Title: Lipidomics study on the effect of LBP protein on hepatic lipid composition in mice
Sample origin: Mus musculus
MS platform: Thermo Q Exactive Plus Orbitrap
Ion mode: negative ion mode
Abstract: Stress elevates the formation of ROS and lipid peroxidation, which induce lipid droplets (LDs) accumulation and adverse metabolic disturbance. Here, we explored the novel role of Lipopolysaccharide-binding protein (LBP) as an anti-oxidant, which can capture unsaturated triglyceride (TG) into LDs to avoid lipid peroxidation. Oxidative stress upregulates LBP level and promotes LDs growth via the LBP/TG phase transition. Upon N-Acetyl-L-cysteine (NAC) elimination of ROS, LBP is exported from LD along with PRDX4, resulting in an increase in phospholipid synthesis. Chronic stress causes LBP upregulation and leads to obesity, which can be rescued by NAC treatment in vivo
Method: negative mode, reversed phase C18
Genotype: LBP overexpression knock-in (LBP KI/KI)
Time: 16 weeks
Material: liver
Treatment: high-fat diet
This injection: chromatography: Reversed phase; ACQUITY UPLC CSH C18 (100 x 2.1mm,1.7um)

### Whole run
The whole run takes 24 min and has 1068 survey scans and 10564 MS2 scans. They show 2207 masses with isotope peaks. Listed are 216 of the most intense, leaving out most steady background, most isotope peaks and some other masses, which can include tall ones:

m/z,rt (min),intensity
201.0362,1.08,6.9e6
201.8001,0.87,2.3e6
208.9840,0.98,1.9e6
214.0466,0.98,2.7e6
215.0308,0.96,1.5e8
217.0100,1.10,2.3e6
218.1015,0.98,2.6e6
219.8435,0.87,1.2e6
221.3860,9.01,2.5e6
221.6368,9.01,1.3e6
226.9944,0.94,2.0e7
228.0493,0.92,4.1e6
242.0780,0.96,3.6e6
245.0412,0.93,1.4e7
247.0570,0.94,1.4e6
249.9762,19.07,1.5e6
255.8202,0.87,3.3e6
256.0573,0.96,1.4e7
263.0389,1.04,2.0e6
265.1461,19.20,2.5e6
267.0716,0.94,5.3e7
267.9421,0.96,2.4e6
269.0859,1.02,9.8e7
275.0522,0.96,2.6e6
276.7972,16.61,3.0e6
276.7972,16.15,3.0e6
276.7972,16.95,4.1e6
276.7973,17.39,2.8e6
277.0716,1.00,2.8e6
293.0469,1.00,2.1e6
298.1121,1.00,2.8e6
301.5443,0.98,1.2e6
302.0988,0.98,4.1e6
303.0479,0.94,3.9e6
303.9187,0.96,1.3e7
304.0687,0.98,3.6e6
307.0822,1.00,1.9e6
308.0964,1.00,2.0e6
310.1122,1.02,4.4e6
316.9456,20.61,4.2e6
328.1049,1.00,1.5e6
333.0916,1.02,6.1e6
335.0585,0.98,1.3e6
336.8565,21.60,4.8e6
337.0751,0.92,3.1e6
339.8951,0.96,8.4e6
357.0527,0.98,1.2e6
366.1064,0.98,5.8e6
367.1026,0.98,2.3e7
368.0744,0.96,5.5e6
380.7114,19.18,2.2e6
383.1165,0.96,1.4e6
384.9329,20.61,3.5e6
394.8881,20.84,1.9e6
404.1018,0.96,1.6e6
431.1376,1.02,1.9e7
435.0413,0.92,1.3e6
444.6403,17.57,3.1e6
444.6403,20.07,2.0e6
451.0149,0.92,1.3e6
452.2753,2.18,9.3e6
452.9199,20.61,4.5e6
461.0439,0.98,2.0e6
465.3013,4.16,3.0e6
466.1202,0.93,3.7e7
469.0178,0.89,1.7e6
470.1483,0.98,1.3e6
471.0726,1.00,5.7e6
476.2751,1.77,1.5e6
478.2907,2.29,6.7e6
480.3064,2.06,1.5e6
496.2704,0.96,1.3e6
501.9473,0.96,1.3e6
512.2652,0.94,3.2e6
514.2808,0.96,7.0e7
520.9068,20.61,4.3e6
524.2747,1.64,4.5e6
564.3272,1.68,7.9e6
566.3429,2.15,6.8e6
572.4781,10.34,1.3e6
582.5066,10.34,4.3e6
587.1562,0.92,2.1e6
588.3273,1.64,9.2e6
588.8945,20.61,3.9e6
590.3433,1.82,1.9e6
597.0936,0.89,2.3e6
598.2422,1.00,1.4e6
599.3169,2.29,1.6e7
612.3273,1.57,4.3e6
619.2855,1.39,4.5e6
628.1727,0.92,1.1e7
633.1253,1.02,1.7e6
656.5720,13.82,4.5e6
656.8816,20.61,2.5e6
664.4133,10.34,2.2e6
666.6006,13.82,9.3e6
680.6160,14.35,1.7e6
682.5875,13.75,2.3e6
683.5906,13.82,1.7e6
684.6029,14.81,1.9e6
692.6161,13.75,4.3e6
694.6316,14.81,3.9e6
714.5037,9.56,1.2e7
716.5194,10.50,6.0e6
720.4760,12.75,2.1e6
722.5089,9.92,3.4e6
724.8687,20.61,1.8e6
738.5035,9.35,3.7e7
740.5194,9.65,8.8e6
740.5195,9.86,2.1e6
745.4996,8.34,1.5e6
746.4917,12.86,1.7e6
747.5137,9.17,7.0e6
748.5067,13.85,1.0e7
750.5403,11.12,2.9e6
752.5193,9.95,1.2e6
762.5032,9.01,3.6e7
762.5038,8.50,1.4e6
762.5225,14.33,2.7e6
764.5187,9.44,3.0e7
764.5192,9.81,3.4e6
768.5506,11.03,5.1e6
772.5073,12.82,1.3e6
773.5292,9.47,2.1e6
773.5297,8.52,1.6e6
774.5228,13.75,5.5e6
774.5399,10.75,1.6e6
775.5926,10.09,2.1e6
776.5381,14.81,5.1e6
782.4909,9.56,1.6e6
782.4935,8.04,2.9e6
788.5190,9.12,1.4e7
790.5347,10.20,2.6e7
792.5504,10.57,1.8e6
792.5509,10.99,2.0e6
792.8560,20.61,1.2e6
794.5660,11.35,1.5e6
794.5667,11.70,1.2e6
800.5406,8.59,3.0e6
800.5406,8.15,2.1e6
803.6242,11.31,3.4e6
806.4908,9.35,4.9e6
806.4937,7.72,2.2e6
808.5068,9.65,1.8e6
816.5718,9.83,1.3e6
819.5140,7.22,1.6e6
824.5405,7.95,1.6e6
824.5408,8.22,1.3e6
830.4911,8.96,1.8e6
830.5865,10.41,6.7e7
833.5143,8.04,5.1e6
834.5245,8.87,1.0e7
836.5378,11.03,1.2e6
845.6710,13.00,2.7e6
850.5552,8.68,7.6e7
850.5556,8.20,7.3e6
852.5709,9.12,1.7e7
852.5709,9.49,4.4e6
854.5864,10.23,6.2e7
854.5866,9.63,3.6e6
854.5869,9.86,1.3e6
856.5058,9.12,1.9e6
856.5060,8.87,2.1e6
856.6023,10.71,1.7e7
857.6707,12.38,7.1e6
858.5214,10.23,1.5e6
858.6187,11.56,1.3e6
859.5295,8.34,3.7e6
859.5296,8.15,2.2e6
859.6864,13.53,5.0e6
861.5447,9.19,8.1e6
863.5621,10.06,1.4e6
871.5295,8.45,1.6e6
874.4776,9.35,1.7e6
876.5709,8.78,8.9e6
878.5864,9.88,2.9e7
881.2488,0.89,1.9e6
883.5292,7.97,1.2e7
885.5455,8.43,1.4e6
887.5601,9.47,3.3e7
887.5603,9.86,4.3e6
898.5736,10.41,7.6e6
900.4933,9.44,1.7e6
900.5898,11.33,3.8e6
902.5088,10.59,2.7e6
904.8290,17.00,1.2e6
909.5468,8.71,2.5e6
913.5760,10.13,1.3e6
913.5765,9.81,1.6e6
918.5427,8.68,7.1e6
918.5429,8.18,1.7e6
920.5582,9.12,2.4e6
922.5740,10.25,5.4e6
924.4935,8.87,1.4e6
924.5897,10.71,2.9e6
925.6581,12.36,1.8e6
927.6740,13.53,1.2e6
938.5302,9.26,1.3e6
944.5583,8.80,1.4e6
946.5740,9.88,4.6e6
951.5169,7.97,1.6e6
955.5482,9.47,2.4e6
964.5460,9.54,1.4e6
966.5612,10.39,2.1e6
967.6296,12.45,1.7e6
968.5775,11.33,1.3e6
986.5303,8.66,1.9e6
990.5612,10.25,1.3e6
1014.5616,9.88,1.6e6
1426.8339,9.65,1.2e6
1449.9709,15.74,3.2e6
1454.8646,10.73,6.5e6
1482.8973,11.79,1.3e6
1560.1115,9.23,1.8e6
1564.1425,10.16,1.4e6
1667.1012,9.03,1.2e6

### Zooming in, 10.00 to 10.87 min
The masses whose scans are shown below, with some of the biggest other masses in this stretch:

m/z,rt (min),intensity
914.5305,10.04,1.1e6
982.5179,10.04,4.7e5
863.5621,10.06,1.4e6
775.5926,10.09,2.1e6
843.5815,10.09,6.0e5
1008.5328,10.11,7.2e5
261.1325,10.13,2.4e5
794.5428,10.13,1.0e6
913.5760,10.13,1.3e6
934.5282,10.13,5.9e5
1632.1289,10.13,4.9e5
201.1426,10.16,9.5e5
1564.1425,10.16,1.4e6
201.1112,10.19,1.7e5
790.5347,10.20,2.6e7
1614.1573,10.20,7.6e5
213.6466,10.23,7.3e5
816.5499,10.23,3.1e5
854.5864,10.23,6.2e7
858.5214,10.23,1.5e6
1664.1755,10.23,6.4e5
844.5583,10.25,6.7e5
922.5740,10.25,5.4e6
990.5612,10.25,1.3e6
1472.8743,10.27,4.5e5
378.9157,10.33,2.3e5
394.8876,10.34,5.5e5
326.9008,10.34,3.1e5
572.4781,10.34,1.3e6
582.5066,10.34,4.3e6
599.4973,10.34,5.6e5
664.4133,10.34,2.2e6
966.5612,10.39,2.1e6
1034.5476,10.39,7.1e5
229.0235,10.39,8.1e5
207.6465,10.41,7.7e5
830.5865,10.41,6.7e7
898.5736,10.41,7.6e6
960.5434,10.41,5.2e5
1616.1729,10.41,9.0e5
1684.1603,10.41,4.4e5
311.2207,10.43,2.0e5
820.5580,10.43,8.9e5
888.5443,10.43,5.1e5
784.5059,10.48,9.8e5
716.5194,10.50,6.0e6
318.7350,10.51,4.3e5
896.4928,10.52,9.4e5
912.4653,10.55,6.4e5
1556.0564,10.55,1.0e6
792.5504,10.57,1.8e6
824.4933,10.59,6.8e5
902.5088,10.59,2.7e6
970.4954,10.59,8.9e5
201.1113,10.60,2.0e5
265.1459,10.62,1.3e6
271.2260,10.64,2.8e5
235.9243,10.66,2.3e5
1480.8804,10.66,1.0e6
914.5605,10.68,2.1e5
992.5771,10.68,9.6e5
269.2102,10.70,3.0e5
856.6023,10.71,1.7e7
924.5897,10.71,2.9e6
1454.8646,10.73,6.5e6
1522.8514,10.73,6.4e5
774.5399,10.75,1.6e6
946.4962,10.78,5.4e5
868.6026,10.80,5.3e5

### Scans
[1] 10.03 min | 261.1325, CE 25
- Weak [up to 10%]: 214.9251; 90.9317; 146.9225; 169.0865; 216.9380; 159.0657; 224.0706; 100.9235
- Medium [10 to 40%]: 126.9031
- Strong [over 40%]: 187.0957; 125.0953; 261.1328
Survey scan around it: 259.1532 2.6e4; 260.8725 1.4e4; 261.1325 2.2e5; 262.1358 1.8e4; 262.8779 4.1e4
Ion formula C12H21O6-; adduct and structure open. This scan alone may not settle the call.
Peak formulas, by exact mass:
  125.0953 C8H13O-
  159.0657 C7H11O4-
  169.0865 C9H13O3- (C3H8O3 lost)
  187.0957 C9H15O4- (C3H6O2 lost)
  261.1328 C12H21O6- precursor

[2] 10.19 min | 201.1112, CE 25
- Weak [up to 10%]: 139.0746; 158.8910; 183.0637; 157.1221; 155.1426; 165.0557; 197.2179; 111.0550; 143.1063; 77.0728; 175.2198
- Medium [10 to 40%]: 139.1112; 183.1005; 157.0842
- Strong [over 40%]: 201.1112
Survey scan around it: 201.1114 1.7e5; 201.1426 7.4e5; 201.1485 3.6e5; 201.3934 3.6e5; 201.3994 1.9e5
Best ion formula, uncertain: C10H17O4-. The spectrum may be mixed.
Peak formulas, by exact mass:
  139.0746 C8H11O2- (C2H6O2 lost)
  139.1112 C9H15O- (CH2O3 lost)
  143.1063 C8H15O2- (C2H2O2 lost)
  157.1221 C9H17O2- (CO2 lost)
  183.1005 C10H15O3- (H2O lost)
  201.1112 C10H17O4- precursor

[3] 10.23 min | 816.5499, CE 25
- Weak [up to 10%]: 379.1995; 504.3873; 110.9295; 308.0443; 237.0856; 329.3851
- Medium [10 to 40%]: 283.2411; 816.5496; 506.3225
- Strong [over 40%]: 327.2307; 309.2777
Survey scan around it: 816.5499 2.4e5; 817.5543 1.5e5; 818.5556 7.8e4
Tentatively the lipid PE 42:7 (C47H80NO8P, [M-H]-).
Peak formulas, by exact mass:
  283.2411 C21H31-
  309.2777 C20H37O2-
  327.2307 C22H31O2-
  816.5496 C47H79NO8P- precursor

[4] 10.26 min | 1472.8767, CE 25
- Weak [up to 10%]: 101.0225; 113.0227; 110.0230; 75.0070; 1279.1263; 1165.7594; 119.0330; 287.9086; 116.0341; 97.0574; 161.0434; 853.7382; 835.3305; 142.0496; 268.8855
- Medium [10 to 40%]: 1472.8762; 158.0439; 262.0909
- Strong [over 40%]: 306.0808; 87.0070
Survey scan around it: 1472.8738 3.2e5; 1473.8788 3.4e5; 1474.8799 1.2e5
Not annotated.

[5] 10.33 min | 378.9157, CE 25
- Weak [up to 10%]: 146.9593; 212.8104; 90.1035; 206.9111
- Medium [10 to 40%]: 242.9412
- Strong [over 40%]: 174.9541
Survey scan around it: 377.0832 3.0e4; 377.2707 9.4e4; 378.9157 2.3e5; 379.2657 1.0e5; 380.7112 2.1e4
Likely inorganic or metal-containing ion.

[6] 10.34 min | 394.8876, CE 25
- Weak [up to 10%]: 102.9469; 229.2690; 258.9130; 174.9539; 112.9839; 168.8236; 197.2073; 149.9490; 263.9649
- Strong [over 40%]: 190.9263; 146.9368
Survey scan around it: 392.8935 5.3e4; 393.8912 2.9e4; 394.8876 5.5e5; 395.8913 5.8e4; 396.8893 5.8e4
Likely inorganic or metal-containing ion.

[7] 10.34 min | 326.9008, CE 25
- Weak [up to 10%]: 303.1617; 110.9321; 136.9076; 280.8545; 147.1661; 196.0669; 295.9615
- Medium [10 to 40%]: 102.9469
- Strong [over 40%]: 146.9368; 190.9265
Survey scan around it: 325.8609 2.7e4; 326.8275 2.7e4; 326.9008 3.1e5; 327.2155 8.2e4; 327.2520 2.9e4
Likely inorganic or metal-containing ion.

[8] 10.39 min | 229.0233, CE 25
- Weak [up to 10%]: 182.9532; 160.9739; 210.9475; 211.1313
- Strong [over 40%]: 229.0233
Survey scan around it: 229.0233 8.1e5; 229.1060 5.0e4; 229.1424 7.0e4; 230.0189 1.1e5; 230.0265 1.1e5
Likely inorganic or metal-containing ion. This scan alone may not settle the call.

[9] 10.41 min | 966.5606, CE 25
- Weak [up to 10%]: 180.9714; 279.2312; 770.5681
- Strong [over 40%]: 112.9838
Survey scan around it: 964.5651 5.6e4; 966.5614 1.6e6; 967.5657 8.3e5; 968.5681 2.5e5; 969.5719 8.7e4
Best ion formula, uncertain: C49H86NNaO14P-. This ion alone may not settle the call.
Peak formulas, by exact mass:
  112.9838 C2H2NaO4-

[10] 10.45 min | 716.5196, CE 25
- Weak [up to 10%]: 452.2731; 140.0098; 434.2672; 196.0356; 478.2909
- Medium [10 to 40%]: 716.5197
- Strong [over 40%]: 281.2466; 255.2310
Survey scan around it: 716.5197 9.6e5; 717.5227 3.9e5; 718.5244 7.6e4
[M-H]- of PE 16:0_18:1, C39H76NO8P (rule-based lipid annotation). Double-bond positions are not determined.
Peak formulas, by exact mass:
  255.2310 C16H31O2-
  281.2466 C18H33O2-
  716.5197 C39H75NO8P- precursor

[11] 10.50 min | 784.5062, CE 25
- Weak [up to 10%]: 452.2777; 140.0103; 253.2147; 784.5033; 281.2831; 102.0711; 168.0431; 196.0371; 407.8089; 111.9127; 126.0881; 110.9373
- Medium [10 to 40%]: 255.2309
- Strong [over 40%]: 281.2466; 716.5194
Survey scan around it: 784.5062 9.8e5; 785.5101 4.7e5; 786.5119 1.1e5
Elutes with scan 10, and together they fit one molecule, C39H76NO8P, as [M-H]- there and [M-H+HCOONa]- here. Likely the lipid PE 34:1 (C39H76NO8P, [M-H+HCOONa]-). This ion alone may not settle the call.
Peak formulas, by exact mass:
  255.2309 C16H31O2-
  281.2466 C18H33O2-
  716.5194 C39H75NO8P- (CHNaO2 lost)
  784.5033 C40H76NNaO10P- precursor

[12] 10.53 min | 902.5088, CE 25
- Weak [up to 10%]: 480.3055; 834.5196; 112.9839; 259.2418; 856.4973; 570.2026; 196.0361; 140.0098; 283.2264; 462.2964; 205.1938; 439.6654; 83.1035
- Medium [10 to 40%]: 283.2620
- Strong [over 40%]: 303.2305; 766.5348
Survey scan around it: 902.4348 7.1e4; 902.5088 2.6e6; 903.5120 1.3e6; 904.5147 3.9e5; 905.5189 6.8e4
Tentatively the lipid PS 40:6 (C46H78NO10P, [M-H+HCOONa]-). This ion alone may not settle the call.
Peak formulas, by exact mass:
  112.9839 C2H2NaO4-
  259.2418 C19H31-
  283.2620 C18H35O2-
  303.2305 C20H31O2-
  766.5348 C43H77NO8P-

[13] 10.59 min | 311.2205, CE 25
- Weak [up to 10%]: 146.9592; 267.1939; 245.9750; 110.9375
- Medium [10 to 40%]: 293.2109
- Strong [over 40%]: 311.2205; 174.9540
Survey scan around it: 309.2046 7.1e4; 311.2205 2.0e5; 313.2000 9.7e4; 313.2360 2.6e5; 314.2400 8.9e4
Best ion formula, uncertain: C18H31O4-.

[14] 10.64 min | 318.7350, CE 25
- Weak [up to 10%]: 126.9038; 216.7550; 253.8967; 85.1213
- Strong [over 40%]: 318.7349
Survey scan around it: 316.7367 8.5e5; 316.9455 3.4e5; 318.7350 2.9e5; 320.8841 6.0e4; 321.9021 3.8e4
Likely inorganic or metal-containing ion.

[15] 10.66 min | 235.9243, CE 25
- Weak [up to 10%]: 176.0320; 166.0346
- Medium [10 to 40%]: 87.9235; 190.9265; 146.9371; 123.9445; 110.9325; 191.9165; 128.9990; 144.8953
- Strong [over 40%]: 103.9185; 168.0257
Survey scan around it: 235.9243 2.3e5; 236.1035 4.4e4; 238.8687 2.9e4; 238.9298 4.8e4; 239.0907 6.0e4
Likely inorganic or metal-containing ion.

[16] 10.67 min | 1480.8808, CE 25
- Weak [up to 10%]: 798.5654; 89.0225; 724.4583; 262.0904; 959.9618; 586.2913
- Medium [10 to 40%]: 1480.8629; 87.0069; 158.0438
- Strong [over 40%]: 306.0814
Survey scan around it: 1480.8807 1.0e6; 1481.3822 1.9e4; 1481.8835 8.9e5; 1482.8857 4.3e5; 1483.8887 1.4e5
[M-H]- of C73H131N3O27; a weak lead is CCCCCCCCC=CCCCCCCCCCCCCCC(=O)NC(COC1OC(CO)C(OC2OC(CO)C(OC3OC(CO)C(O)C(O)C3NC(C)=O)C(OC3(C(=O)O)CC(O)C(NC(=O)CO)C(C(O)C(O)CO)O3)C2O)C(O)C1O)C(O)C=CCCCCCCCCCCCCC or something close to it.
Peak formulas, by exact mass:
  158.0438 C6H8NO4-
  262.0904 C10H16NO7-
  306.0814 C11H16NO9-
  1480.8629 C73H130N3O27- precursor

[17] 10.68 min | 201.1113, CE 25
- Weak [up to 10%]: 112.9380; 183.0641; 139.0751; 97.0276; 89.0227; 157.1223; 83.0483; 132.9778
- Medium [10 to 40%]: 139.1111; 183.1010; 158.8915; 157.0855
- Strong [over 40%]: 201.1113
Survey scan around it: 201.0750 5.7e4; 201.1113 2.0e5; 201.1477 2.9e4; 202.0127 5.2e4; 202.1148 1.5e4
Best ion formula, uncertain: C10H17O4-.
Peak formulas, by exact mass:
  139.0751 C8H11O2- (C2H6O2 lost)
  139.1111 C9H15O- (CH2O3 lost)
  157.0855 C8H13O3- (C2H4O lost)
  157.1223 C9H17O2- (CO2 lost)
  183.1010 C10H15O3- (H2O lost)
  201.1113 C10H17O4- precursor

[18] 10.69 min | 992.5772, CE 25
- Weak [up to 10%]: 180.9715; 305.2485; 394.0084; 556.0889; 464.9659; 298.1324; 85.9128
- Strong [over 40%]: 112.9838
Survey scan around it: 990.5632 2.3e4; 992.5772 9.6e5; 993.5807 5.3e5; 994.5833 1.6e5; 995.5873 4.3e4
Best ion formula, uncertain: C51H86F3NO12P-. This ion alone may not settle the call.
Peak formulas, by exact mass:
  180.9715 CH4F2O6P-

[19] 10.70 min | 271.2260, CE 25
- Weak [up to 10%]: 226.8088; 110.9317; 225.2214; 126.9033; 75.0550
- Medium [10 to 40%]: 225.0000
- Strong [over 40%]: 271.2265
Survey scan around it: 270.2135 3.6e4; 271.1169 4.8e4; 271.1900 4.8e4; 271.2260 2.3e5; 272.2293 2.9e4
Ion formula C16H31O3-; adduct and structure open. This scan alone may not settle the call.

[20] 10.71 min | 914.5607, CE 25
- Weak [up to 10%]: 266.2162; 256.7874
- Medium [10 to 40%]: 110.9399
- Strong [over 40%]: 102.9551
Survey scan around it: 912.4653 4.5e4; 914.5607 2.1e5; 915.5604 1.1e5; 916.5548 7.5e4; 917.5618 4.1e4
Best ion formula, uncertain: C49H86ClNO10P-. This ion alone may not settle the call. Much of the strong signal is not assigned to this ion.

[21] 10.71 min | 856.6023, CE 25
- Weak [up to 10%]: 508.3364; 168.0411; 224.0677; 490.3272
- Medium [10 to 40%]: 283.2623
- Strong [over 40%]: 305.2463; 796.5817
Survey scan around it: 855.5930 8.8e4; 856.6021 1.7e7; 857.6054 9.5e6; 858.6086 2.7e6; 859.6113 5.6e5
[M+HCOO]- of PC 18:0_20:3, C46H86NO8P (rule-based lipid annotation).
Peak formulas, by exact mass:
  283.2623 C18H35O2-
  305.2463 C20H33O2-
  508.3364 C25H51NO7P-
  796.5817 C45H83NO8P- (C2H4O2 lost)

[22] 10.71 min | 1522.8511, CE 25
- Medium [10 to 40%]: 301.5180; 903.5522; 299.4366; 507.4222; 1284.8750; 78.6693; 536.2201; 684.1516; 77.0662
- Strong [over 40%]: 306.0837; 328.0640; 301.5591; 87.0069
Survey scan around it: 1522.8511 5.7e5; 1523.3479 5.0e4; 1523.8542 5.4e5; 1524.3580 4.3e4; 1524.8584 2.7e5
Best ion formula, uncertain: C72H129N3NaO29-. This ion alone may not settle the call.

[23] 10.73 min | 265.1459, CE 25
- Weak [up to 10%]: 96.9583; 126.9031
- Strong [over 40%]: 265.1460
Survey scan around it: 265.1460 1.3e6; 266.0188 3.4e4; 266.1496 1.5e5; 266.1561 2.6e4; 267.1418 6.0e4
Ion formula C12H25O4S-; adduct and structure open. This scan alone may not settle the call.

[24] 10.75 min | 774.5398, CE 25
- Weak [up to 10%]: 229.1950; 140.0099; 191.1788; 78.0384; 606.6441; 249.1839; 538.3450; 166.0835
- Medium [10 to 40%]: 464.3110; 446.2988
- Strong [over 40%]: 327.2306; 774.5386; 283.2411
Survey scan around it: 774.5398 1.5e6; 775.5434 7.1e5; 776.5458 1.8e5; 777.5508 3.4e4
Tentatively the lipid PE O-40:7 (C45H78NO7P, [M-H]-).
Peak formulas, by exact mass:
  229.1950 C17H25-
  283.2411 C21H31-
  327.2306 C22H31O2-
  464.3110 C23H47NO6P-
  774.5386 C45H77NO7P- precursor

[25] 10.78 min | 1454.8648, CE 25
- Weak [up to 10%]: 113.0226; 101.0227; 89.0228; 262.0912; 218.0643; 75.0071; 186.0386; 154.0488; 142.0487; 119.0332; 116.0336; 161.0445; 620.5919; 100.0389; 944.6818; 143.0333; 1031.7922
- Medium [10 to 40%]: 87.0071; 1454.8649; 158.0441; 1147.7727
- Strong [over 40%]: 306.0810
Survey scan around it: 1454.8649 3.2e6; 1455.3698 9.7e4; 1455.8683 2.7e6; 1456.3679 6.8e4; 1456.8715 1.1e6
[M-H]- of C71H129N3O27; a weak lead is CCCCCCCCCCCCCC=CC(O)C(COC1OC(CO)C(OC2OC(CO)C(OC3OC(CO)C(O)C(O)C3NC(C)=O)C(OC3(C(=O)O)CC(O)C(NC(=O)CO)C(C(O)C(O)CO)O3)C2O)C(O)C1O)NC(=O)CCCCCCCCCCCCCCCCCCCCC or something close to it. Class: Sphingolipids.
Structure candidates for C71H129N3O27 [M-H]-, most likely first:
  CCCCCCCCCCCCCC=CC(O)C(COC1OC(CO)C(OC2OC(CO)C(OC3OC(CO)C(O)C(O)C3NC(C)=O)C(OC3(C(=O)O)CC(O)C(NC(=O)CO)C(C(O)C(O)CO)O3)C2O)C(O)C1O)NC(=O)CCCCCCCCCCCCCCCCCCCCC (0.16)
  none of these (0.84)
Peak formulas, by exact mass:
  116.0336 C4H6NO3-
  119.0332 C4H7O4-
  154.0488 C7H8NO3-
  158.0441 C6H8NO4-
  161.0445 C6H9O5-
  186.0386 C7H8NO5-
  218.0643 C8H12NO6-
  262.0912 C10H16NO7-
  306.0810 C11H16NO9-
  1147.7727 C60H111N2O18-
  1454.8649 C71H128N3O27- precursor

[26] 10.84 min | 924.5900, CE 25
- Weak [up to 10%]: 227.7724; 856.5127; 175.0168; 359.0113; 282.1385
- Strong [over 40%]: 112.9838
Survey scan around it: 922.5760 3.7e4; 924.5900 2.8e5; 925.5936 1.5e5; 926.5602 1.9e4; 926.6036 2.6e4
Comes out with scan 21, and the two masses fit one molecule, C46H86NO8P, as [M+HCOO]- there and [M+HCOO+HCOONa]- here. That would make the ion C48H88NNaO12P-.
Peak formulas, by exact mass:
  112.9838 C2H2NaO4-

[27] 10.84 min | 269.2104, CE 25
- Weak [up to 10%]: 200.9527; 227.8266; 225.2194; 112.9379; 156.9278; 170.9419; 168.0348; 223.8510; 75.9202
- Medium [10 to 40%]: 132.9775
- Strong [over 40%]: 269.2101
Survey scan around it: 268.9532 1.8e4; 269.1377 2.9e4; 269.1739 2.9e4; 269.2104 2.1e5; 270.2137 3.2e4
Best ion formula, uncertain: C16H29O3-. This scan alone may not settle the call.

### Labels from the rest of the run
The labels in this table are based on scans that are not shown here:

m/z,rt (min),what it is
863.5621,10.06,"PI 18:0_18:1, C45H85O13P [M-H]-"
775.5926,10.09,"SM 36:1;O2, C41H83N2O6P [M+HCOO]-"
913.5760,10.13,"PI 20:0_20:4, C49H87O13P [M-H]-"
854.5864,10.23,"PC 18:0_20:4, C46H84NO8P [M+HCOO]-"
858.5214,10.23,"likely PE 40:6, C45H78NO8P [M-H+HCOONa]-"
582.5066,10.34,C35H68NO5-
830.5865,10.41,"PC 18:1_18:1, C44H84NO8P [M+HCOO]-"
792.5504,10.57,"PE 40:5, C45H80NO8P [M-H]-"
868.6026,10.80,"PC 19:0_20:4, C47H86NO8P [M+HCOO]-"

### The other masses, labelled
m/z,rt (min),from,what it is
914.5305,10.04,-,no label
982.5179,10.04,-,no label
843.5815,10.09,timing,probably [M+HCOO+HCOONa]- of the molecule that gives 775.5926 (SM 36:1;O2)
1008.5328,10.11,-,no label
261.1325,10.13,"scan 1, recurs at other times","probably C12H21O6- (perhaps background, or a peak's tail)"
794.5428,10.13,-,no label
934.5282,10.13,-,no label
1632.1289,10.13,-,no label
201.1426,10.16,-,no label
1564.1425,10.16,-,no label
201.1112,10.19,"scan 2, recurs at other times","tentatively C10H17O4- (the spectrum may be mixed) (perhaps background, or a peak's tail)"
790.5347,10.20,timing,probably [M-H]- of the molecule that gives 858.5214 (likely PE 40:6)
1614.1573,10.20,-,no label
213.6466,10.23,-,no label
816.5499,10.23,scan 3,"tentatively PE 42:7, C47H80NO8P [M-H]-"
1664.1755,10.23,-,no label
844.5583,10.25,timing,probably [M+Cl]- of the molecule that gives 854.5864 (PC 18:0_20:4)
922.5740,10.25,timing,probably [M+HCOO+HCOONa]- of the molecule that gives 854.5864 (PC 18:0_20:4)
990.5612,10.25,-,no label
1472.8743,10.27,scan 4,no label
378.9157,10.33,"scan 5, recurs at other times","probably an inorganic or metal-containing ion (perhaps background, or a peak's tail)"
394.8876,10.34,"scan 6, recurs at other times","probably an inorganic or metal-containing ion (perhaps background, or a peak's tail)"
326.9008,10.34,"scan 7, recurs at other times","probably an inorganic or metal-containing ion (perhaps background, or a peak's tail)"
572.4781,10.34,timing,probably [M+Cl]- of the molecule that gives 582.5066 (C34H67NO3)
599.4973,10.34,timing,probably [M+NO3]- of the molecule that gives 582.5066 (C34H67NO3)
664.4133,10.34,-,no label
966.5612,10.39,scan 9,tentatively C49H86NNaO14P-
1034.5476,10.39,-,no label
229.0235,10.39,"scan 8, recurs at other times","probably an inorganic or metal-containing ion (perhaps background, or a peak's tail)"
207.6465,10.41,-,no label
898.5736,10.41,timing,probably [M+HCOO+HCOONa]- of the molecule that gives 830.5865 (PC 18:1_18:1)
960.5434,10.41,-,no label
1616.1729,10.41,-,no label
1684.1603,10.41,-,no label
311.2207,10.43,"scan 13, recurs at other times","tentatively C18H31O4- (perhaps background, or a peak's tail)"
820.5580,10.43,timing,probably [M+Cl]- of the molecule that gives 830.5865 (PC 18:1_18:1)
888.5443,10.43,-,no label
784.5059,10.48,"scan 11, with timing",probably [M-H+HCOONa]- of the molecule that gives 716.5194 (PE 16:0_18:1)
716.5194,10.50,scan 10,"PE 16:0_18:1, C39H76NO8P [M-H]-"
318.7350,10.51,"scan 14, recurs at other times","probably an inorganic or metal-containing ion (perhaps background, or a peak's tail)"
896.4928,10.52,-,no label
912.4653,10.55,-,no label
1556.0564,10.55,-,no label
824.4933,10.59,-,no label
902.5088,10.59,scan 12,"tentatively PS 40:6, C46H78NO10P [M-H+HCOONa]-"
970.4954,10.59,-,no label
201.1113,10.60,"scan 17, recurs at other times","tentatively C10H17O4- (perhaps background, or a peak's tail)"
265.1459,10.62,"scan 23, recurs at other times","probably C12H25O4S- (perhaps background, or a peak's tail)"
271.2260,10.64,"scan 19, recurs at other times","probably C16H31O3- (perhaps background, or a peak's tail)"
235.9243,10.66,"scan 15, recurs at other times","probably an inorganic or metal-containing ion (perhaps background, or a peak's tail)"
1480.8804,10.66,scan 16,"tentatively CCCCCCCCC=CCCCCCCCCCCCCCC(=O)NC(COC1OC(CO)C(OC2OC(CO)C(OC3OC(CO)C(O)C(O)C3NC(C)=O)C(OC3(C(=O)O)CC(O)C(NC(=O)CO)C(C(O)C(O)CO)O3)C2O)C(O)C1O)C(O)C=CCCCCCCCCCCCCC or an isomer, C73H131N3O27 [M-H]-"
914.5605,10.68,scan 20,"tentatively C49H86ClNO10P- (the spectrum may be mixed), which with 992.5771 fits [M+Cl]- of C49H86NO10P"
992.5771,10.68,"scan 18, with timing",probably [M+CF3COO]- of the molecule that gives 914.5605 (tentatively C49H86NO10P)
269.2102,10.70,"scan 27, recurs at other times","tentatively C16H29O3- (perhaps background, or a peak's tail)"
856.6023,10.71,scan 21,"PC 18:0_20:3, C46H86NO8P [M+HCOO]-"
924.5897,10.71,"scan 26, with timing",probably [M+HCOO+HCOONa]- of the molecule that gives 856.6023 (PC 18:0_20:3)
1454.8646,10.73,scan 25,"tentatively CCCCCCCCCCCCCC=CC(O)C(COC1OC(CO)C(OC2OC(CO)C(OC3OC(CO)C(O)C(O)C3NC(C)=O)C(OC3(C(=O)O)CC(O)C(NC(=O)CO)C(C(O)C(O)CO)O3)C2O)C(O)C1O)NC(=O)CCCCCCCCCCCCCCCCCCCCC or an isomer, C71H129N3O27 [M-H]-"
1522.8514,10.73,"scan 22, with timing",probably [M-H+HCOONa]- of the molecule that gives 1454.8646 (C71H129N3O27)
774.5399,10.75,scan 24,"tentatively PE O-40:7, C45H78NO7P [M-H]-"
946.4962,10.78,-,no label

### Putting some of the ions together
- At 10.09 min, 2 masses probably come from one molecule, SM 36:1;O2 (C41H83N2O6P): 775.5926 [M+HCOO]- and 843.5815 [M+HCOO+HCOONa]-.
- At 10.23 min, 3 masses probably come from one molecule, PC 18:0_20:4 (C46H84NO8P): 854.5864 [M+HCOO]-, 844.5583 [M+Cl]- and 922.5740 [M+HCOO+HCOONa]-.
- At 10.23 min, 2 masses probably come from one molecule, likely PE 40:6 (C45H78NO8P): 858.5214 [M-H+HCOONa]- and 790.5347 [M-H]-.
- At 10.34 min, 3 masses probably come from one molecule, C34H67NO3: 582.5066 [M+HCOO]-, 572.4781 [M+Cl]- and 599.4973 [M+NO3]-.
- At 10.41 min, 3 masses probably come from one molecule, PC 18:1_18:1 (C44H84NO8P): 830.5865 [M+HCOO]-, 820.5580 [M+Cl]- and 898.5736 [M+HCOO+HCOONa]-.
- At 10.50 min, 2 masses probably come from one molecule, PE 16:0_18:1 (C39H76NO8P): 716.5194 [M-H]- and 784.5059 [M-H+HCOONa]-.
- At 10.68 min, 2 masses probably come from one molecule, C49H86NO10P: 914.5605 [M+Cl]- and 992.5771 [M+CF3COO]-.
- At 10.71 min, 2 masses probably come from one molecule, PC 18:0_20:3 (C46H86NO8P): 856.6023 [M+HCOO]- and 924.5897 [M+HCOO+HCOONa]-.
- At 10.73 min, 2 masses probably come from one molecule, tentatively CCCCCCCCCCCCCC=CC(O)C(COC1OC(CO)C(OC2OC(CO)C(OC3OC(CO)C(O)C(O)C3NC(C)=O)C(OC3(C(=O)O)CC(O)C(NC(=O)CO)C(C(O)C(O)CO)O3)C2O)C(O)C1O)NC(=O)CCCCCCCCCCCCCCCCCCCCC or an isomer (C71H129N3O27): 1454.8646 [M-H]- and 1522.8514 [M-H+HCOONa]-.